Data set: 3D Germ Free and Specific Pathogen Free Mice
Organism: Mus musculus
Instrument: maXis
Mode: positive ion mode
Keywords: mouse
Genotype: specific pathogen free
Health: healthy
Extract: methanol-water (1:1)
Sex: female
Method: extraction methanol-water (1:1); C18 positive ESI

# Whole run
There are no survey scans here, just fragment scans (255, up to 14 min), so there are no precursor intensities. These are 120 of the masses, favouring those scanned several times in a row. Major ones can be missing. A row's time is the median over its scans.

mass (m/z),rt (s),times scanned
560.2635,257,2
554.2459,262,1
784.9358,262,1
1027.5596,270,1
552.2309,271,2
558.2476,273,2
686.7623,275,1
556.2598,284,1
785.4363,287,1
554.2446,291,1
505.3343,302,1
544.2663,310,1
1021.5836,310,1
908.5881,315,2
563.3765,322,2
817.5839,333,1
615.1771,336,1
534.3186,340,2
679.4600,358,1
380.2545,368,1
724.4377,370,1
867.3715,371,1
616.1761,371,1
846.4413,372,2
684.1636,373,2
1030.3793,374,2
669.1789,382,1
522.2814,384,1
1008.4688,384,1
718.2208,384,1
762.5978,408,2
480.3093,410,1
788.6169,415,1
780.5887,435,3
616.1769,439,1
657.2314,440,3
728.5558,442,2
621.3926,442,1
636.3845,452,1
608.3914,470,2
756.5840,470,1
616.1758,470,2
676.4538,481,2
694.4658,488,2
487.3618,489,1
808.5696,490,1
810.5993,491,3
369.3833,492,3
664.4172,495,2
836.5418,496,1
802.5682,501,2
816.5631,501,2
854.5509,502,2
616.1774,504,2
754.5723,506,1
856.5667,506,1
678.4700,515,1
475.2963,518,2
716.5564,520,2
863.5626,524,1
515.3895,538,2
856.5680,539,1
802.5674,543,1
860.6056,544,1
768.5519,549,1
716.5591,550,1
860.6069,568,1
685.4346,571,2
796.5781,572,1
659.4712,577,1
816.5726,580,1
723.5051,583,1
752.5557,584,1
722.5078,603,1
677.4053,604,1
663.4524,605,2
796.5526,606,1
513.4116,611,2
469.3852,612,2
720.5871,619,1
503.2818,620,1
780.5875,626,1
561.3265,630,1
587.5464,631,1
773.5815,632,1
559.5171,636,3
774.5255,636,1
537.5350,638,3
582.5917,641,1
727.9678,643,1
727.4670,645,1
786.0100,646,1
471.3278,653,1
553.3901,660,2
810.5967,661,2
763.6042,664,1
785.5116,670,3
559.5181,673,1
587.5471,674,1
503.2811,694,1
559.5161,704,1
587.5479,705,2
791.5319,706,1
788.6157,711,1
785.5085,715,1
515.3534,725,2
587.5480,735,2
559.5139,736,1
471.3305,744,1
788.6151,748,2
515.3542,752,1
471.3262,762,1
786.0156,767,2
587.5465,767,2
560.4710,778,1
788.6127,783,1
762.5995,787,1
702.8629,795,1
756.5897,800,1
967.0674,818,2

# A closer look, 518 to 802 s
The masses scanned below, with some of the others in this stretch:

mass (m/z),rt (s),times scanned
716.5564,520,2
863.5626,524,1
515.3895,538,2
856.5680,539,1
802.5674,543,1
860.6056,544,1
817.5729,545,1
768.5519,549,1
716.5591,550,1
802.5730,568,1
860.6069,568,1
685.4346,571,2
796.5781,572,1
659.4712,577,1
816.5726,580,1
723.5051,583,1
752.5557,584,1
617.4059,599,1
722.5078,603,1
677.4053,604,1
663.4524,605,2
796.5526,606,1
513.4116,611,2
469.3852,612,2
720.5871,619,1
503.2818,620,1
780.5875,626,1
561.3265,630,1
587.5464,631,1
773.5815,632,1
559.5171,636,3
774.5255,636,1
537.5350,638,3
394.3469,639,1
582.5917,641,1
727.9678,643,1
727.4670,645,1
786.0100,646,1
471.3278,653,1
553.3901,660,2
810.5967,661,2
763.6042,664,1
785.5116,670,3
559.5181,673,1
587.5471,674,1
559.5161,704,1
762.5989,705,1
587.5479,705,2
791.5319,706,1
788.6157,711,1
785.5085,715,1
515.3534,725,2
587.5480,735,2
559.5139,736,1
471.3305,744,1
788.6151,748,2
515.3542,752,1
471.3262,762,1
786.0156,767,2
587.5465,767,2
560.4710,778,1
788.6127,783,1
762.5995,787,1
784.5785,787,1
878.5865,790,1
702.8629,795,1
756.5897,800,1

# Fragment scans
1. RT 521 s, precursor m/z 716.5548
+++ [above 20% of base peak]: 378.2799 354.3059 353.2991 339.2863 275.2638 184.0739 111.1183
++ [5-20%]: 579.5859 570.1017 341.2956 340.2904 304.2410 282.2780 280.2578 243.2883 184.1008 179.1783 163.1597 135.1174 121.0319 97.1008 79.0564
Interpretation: Assigned product ions: 378.2799 C26H36NO+, 97.1008 C7H13+. [M+H]+ of PC O-32:2, C40H78NO7P (rule-based lipid annotation).

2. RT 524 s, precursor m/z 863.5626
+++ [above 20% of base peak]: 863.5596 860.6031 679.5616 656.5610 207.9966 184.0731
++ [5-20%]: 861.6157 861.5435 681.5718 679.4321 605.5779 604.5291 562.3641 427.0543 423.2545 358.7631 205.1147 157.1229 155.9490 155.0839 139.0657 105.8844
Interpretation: A weak lead: PC 40:8;O2, C48H80NO10P, [M+H]+. What was isolated is the M+1 isotope of that ion. (p = 0.54)

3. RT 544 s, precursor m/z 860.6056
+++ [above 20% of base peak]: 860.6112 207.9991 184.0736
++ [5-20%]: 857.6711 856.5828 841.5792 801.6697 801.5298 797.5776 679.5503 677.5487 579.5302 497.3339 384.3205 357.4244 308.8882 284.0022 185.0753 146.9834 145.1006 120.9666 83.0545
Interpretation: Precursor loses C3H9N to 801.5298. By mass alone: 145.1006 C11H13+. No confident formula. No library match.

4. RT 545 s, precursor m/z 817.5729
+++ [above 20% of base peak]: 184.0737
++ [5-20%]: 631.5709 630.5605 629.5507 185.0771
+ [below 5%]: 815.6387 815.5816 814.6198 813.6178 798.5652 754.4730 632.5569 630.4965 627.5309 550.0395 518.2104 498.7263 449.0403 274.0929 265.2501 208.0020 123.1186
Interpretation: Tentative composition C43H82N2O10P+. This scan alone may not settle the call. (p = 0.73)

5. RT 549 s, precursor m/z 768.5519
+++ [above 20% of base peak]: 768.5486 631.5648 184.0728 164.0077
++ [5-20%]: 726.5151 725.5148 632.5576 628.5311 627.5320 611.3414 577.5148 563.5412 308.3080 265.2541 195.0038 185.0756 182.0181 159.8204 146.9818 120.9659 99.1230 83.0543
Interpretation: Precursor loses C2H8NO4P to 627.5320. Fragments: 631.5648 C39H76NaO4+, 627.5320 C39H72NaO4+, 577.5148 C35H70NaO4+, 195.0038 C3H9NaO6P+, 164.0077 C2H8NNaO4P+, 146.9818 C2H5NaO4P+. Tentative composition C41H80NNaO8P+. (p = 0.74) Class: Glycerophospholipids.

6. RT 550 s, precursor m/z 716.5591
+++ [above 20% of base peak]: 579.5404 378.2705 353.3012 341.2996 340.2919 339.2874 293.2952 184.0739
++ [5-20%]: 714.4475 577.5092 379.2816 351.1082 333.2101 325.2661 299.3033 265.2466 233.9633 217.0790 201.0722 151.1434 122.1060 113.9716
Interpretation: ether phosphatidylcholine; PC O-32:2; C40H78NO7P; [M+H]+.

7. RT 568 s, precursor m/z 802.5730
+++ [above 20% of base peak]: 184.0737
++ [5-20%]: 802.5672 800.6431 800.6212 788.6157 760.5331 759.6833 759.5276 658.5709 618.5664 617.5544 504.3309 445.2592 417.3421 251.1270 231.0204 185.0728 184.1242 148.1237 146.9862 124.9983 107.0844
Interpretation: Tentative composition C45H82NNaO7P+. Another ion of the same compound would help confirm this. (p = 0.70)

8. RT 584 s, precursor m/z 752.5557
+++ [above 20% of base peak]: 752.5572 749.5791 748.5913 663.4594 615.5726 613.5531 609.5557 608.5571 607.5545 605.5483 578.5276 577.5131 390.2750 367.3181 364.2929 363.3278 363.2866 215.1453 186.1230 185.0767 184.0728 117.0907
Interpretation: Assigned ions: 615.5726 C41H75O3+, 605.5483 C39H73O4+, 390.2750 C20H41NO4P+. Formula only (level 4): ion C43H79NO7P+; adduct uncertain.

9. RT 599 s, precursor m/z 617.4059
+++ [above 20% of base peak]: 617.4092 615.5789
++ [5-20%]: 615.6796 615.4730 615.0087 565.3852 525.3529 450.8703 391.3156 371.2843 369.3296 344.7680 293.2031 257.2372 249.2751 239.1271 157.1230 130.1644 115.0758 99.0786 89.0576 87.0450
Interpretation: By mass alone: 157.1230 C9H17O2+, 115.0758 C6H11O2+, 87.0450 C4H7O2+. No confident formula. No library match.

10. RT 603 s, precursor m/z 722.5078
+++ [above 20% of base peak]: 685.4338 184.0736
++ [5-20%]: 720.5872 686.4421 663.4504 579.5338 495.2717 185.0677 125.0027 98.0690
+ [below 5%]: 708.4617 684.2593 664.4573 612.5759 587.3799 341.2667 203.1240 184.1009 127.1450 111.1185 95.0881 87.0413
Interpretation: Fragments: 579.5338 C37H71O4+, 341.2667 C20H37O4+. Formula only (level 4): ion C41H73NO7P+; adduct uncertain.

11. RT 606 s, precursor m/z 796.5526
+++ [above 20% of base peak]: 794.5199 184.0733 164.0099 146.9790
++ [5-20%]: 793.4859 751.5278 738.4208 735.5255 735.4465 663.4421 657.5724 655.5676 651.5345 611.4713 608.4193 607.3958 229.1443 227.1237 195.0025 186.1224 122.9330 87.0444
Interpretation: Tentative composition C44H79NO9P+. This scan alone may not settle the call. (p = 0.58)

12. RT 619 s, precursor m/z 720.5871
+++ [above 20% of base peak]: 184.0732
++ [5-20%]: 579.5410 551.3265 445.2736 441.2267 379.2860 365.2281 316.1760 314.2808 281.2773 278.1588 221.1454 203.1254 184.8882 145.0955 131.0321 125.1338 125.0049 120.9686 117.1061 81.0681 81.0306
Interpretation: Assigned ions: 379.2860 C23H39O4+, 120.9686 C2H2O4P+. Level 3: PC O-32:0 | C40H82NO7P | [M+H]+.

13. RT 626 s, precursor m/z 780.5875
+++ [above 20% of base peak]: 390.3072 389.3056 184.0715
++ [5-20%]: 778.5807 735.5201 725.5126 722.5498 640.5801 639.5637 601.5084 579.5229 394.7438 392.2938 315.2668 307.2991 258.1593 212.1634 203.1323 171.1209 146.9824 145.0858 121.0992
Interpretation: Tentative composition C45H83NO7P+. (p = 0.88) Class: Glycerophospholipids.

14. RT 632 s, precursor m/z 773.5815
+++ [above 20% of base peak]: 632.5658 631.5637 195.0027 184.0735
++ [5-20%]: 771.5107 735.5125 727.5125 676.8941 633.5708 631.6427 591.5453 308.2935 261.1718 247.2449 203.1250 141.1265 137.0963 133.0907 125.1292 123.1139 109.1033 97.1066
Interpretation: Precursor loses C2H8NO4P to 632.5658. Assigned ions: 308.2935 C20H38NO+, 141.1265 C9H17O+, 137.0963 C9H13O+. Tentative composition C42H82N2O8P+. (p = 0.58)

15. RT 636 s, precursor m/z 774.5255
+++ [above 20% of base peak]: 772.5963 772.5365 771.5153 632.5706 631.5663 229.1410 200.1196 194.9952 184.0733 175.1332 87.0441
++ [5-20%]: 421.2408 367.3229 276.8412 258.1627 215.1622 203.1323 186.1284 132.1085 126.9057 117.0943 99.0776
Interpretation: By mass alone: 87.0441 C4H7O2+. No confident formula. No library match.

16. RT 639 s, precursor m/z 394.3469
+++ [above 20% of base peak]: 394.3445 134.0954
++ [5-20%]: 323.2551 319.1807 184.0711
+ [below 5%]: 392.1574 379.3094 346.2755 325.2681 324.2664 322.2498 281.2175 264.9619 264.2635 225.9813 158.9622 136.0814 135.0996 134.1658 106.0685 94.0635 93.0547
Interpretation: Tentative composition C28H44N+.

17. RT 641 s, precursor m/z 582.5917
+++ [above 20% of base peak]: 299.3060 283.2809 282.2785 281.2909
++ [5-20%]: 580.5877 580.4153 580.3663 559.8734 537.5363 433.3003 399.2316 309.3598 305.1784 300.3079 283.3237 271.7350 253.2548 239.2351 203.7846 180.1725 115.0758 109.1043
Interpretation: Precursor loses C2H7N to 537.5363. Tentative composition C36H76N3O2+. (p = 0.58)

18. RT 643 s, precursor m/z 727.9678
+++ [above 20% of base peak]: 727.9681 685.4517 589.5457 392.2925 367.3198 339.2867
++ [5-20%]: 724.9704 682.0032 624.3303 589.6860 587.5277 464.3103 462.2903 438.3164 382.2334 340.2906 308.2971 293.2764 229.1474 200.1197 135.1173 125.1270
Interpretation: By mass alone: 135.1173 C10H15+. No confident formula. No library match.

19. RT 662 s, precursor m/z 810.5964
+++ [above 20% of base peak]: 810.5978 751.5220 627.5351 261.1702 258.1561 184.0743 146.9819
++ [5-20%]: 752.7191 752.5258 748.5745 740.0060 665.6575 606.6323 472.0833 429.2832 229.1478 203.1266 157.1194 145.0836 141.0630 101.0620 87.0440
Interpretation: Precursor loses C3H9N to 751.5220. Fragments: 751.5220 C41H77NaO8P+, 261.1702 C13H25O5+, 146.9819 C2H5NaO4P+. Tentative composition C44H86NNaO8P+. (p = 0.54) Class: Glycerophospholipids.

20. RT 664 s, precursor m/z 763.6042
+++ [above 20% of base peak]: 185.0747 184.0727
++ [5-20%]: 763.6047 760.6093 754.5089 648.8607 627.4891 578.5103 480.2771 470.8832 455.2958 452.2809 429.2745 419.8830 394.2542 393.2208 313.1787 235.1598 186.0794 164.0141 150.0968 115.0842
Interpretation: Tentative composition C42H85NO8P+. What was isolated is the M+1 isotope of that ion.

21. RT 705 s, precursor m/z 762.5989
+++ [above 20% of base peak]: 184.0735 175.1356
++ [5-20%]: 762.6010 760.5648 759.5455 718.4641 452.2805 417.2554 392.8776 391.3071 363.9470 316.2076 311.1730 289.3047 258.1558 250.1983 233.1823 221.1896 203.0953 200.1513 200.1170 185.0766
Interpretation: Fragment formulas: 316.2076 C23H26N+, 221.1896 C15H25O+. phosphatidylcholine; PC 34:0; C42H84NO8P; [M+H]+.

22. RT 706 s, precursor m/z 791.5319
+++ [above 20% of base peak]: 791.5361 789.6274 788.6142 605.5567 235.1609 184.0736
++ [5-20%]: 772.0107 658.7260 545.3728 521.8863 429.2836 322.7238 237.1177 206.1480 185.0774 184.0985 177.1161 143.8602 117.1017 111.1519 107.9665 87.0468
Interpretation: A weak lead: PC 36:8, C44H72NO8P, [M+NH4]+.

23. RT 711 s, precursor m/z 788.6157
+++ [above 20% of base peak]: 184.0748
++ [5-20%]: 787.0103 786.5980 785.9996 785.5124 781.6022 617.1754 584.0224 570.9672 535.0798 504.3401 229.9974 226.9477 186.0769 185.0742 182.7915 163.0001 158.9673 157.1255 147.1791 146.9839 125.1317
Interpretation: Assigned ions: 163.0001 CH8O7P+, 146.9839 C4H4O4P+, 125.1317 C9H17+. Likely the lipid PC 36:1 (C44H86NO8P, [M+H]+). (p = 0.75)

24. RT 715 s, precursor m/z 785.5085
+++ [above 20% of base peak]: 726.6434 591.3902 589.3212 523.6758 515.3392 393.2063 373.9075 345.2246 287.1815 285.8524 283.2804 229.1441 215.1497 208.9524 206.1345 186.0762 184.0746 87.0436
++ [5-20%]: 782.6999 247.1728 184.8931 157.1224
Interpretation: Tentative composition C39H75N2NaO10P+. Another ion of the same compound would help confirm this.

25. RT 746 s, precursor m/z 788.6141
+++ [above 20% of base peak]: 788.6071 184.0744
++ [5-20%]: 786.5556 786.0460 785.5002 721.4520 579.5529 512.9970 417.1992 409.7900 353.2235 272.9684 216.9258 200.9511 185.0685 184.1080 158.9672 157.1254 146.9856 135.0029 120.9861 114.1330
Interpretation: Peaks explained: 579.5529 C41H71O+, 353.2235 C20H34O3P+. Ion C44H87NO8P+, likely [M+H]+ of C44H86NO8P; structure open.

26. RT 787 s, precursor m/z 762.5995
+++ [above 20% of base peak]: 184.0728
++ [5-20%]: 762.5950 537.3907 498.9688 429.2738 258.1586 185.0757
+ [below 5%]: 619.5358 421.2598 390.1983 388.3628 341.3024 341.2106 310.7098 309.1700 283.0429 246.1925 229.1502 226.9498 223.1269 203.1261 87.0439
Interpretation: Peaks explained: 537.3907 C28H58O7P+, 309.1700 C17H25O5+, 87.0439 C4H7O2+. Level 3: PC 34:0 | C42H84NO8P | [M+H]+.

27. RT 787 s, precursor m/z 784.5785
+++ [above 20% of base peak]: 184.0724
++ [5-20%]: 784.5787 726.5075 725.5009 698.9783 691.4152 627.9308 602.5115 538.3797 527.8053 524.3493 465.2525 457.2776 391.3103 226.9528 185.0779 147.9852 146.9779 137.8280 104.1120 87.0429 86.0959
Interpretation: Elutes with scan 26, and the two masses fit one molecule, C42H84NO8P, as [M+H]+ there and [M+Na]+ here. The ion is then C42H84NNaO8P+.

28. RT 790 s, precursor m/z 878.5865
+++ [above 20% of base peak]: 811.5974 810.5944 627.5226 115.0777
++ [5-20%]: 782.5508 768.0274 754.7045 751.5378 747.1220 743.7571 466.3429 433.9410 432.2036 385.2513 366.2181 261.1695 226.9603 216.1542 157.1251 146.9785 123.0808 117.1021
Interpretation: Tentative composition C47H86NNaO10P+. Another ion of the same compound would help confirm this.

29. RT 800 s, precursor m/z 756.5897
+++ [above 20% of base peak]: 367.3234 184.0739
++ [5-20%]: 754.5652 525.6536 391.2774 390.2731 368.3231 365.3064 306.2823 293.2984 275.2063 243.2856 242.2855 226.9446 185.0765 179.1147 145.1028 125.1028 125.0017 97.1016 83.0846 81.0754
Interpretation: Fragments: 365.3064 C23H41O3+, 242.2855 C16H36N+, 97.1016 C7H13+, 83.0846 C6H11+. Ion C43H83NO7P+, likely [M+H]+ of C43H82NO7P; structure open. (p = 0.75)

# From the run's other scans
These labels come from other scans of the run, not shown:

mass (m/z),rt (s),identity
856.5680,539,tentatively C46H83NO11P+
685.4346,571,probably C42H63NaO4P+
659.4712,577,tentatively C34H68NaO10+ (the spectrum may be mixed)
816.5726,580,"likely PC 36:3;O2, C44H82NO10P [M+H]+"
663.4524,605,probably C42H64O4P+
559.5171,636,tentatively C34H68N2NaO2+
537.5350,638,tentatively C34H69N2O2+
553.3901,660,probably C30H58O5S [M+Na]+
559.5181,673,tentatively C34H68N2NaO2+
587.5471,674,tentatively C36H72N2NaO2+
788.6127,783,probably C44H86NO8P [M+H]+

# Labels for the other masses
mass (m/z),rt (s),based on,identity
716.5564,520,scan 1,"PC O-32:2, C40H78NO7P [M+H]+"
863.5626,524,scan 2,perhaps an isotope peak of C48H81NO10P+
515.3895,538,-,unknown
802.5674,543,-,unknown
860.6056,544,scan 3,unknown
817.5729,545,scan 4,tentatively C43H82N2O10P+
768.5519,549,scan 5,tentatively C41H80NNaO8P+
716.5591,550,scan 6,"PC O-32:2, C40H78NO7P [M+H]+"
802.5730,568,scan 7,tentatively C45H82NNaO7P+
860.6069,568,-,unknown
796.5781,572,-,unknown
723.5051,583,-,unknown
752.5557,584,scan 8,C43H79NO7P+
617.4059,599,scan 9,unknown
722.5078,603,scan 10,C41H73NO7P+
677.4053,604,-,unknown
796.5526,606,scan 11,tentatively C44H79NO9P+
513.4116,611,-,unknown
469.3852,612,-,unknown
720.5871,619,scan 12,"PC O-32:0, C40H82NO7P [M+H]+"
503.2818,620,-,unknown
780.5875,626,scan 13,tentatively C45H83NO7P+
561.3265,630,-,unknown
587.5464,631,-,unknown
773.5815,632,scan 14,tentatively C42H82N2O8P+
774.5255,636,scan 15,unknown
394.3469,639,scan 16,tentatively C28H44N+
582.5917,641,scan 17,tentatively C36H76N3O2+
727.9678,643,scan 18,unknown
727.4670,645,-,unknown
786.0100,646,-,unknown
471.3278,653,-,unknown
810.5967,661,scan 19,tentatively C44H86NNaO8P+
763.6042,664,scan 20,perhaps an isotope peak of C42H85NO8P+
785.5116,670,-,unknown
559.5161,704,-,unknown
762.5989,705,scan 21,"PC 34:0, C42H84NO8P [M+H]+"
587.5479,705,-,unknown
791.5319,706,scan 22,"tentatively PC 36:8, C44H72NO8P [M+NH4]+"
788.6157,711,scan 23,"likely PC 36:1, C44H86NO8P [M+H]+"
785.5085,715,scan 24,tentatively C39H75N2NaO10P+
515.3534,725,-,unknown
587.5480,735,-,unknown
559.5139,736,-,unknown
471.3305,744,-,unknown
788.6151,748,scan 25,probably C44H86NO8P [M+H]+
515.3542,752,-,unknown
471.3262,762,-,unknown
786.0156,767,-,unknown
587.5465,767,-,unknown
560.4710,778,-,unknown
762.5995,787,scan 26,"PC 34:0, C42H84NO8P [M+H]+"
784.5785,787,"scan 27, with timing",probably [M+Na]+ of the molecule that gives 762.5995 (PC 34:0)
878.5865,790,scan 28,tentatively C47H86NNaO10P+
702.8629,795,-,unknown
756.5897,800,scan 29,probably C43H82NO7P [M+H]+

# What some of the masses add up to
- At 787 s, 2 masses probably come from one molecule, PC 34:0 (C42H84NO8P): 762.5995 [M+H]+ and 784.5785 [M+Na]+.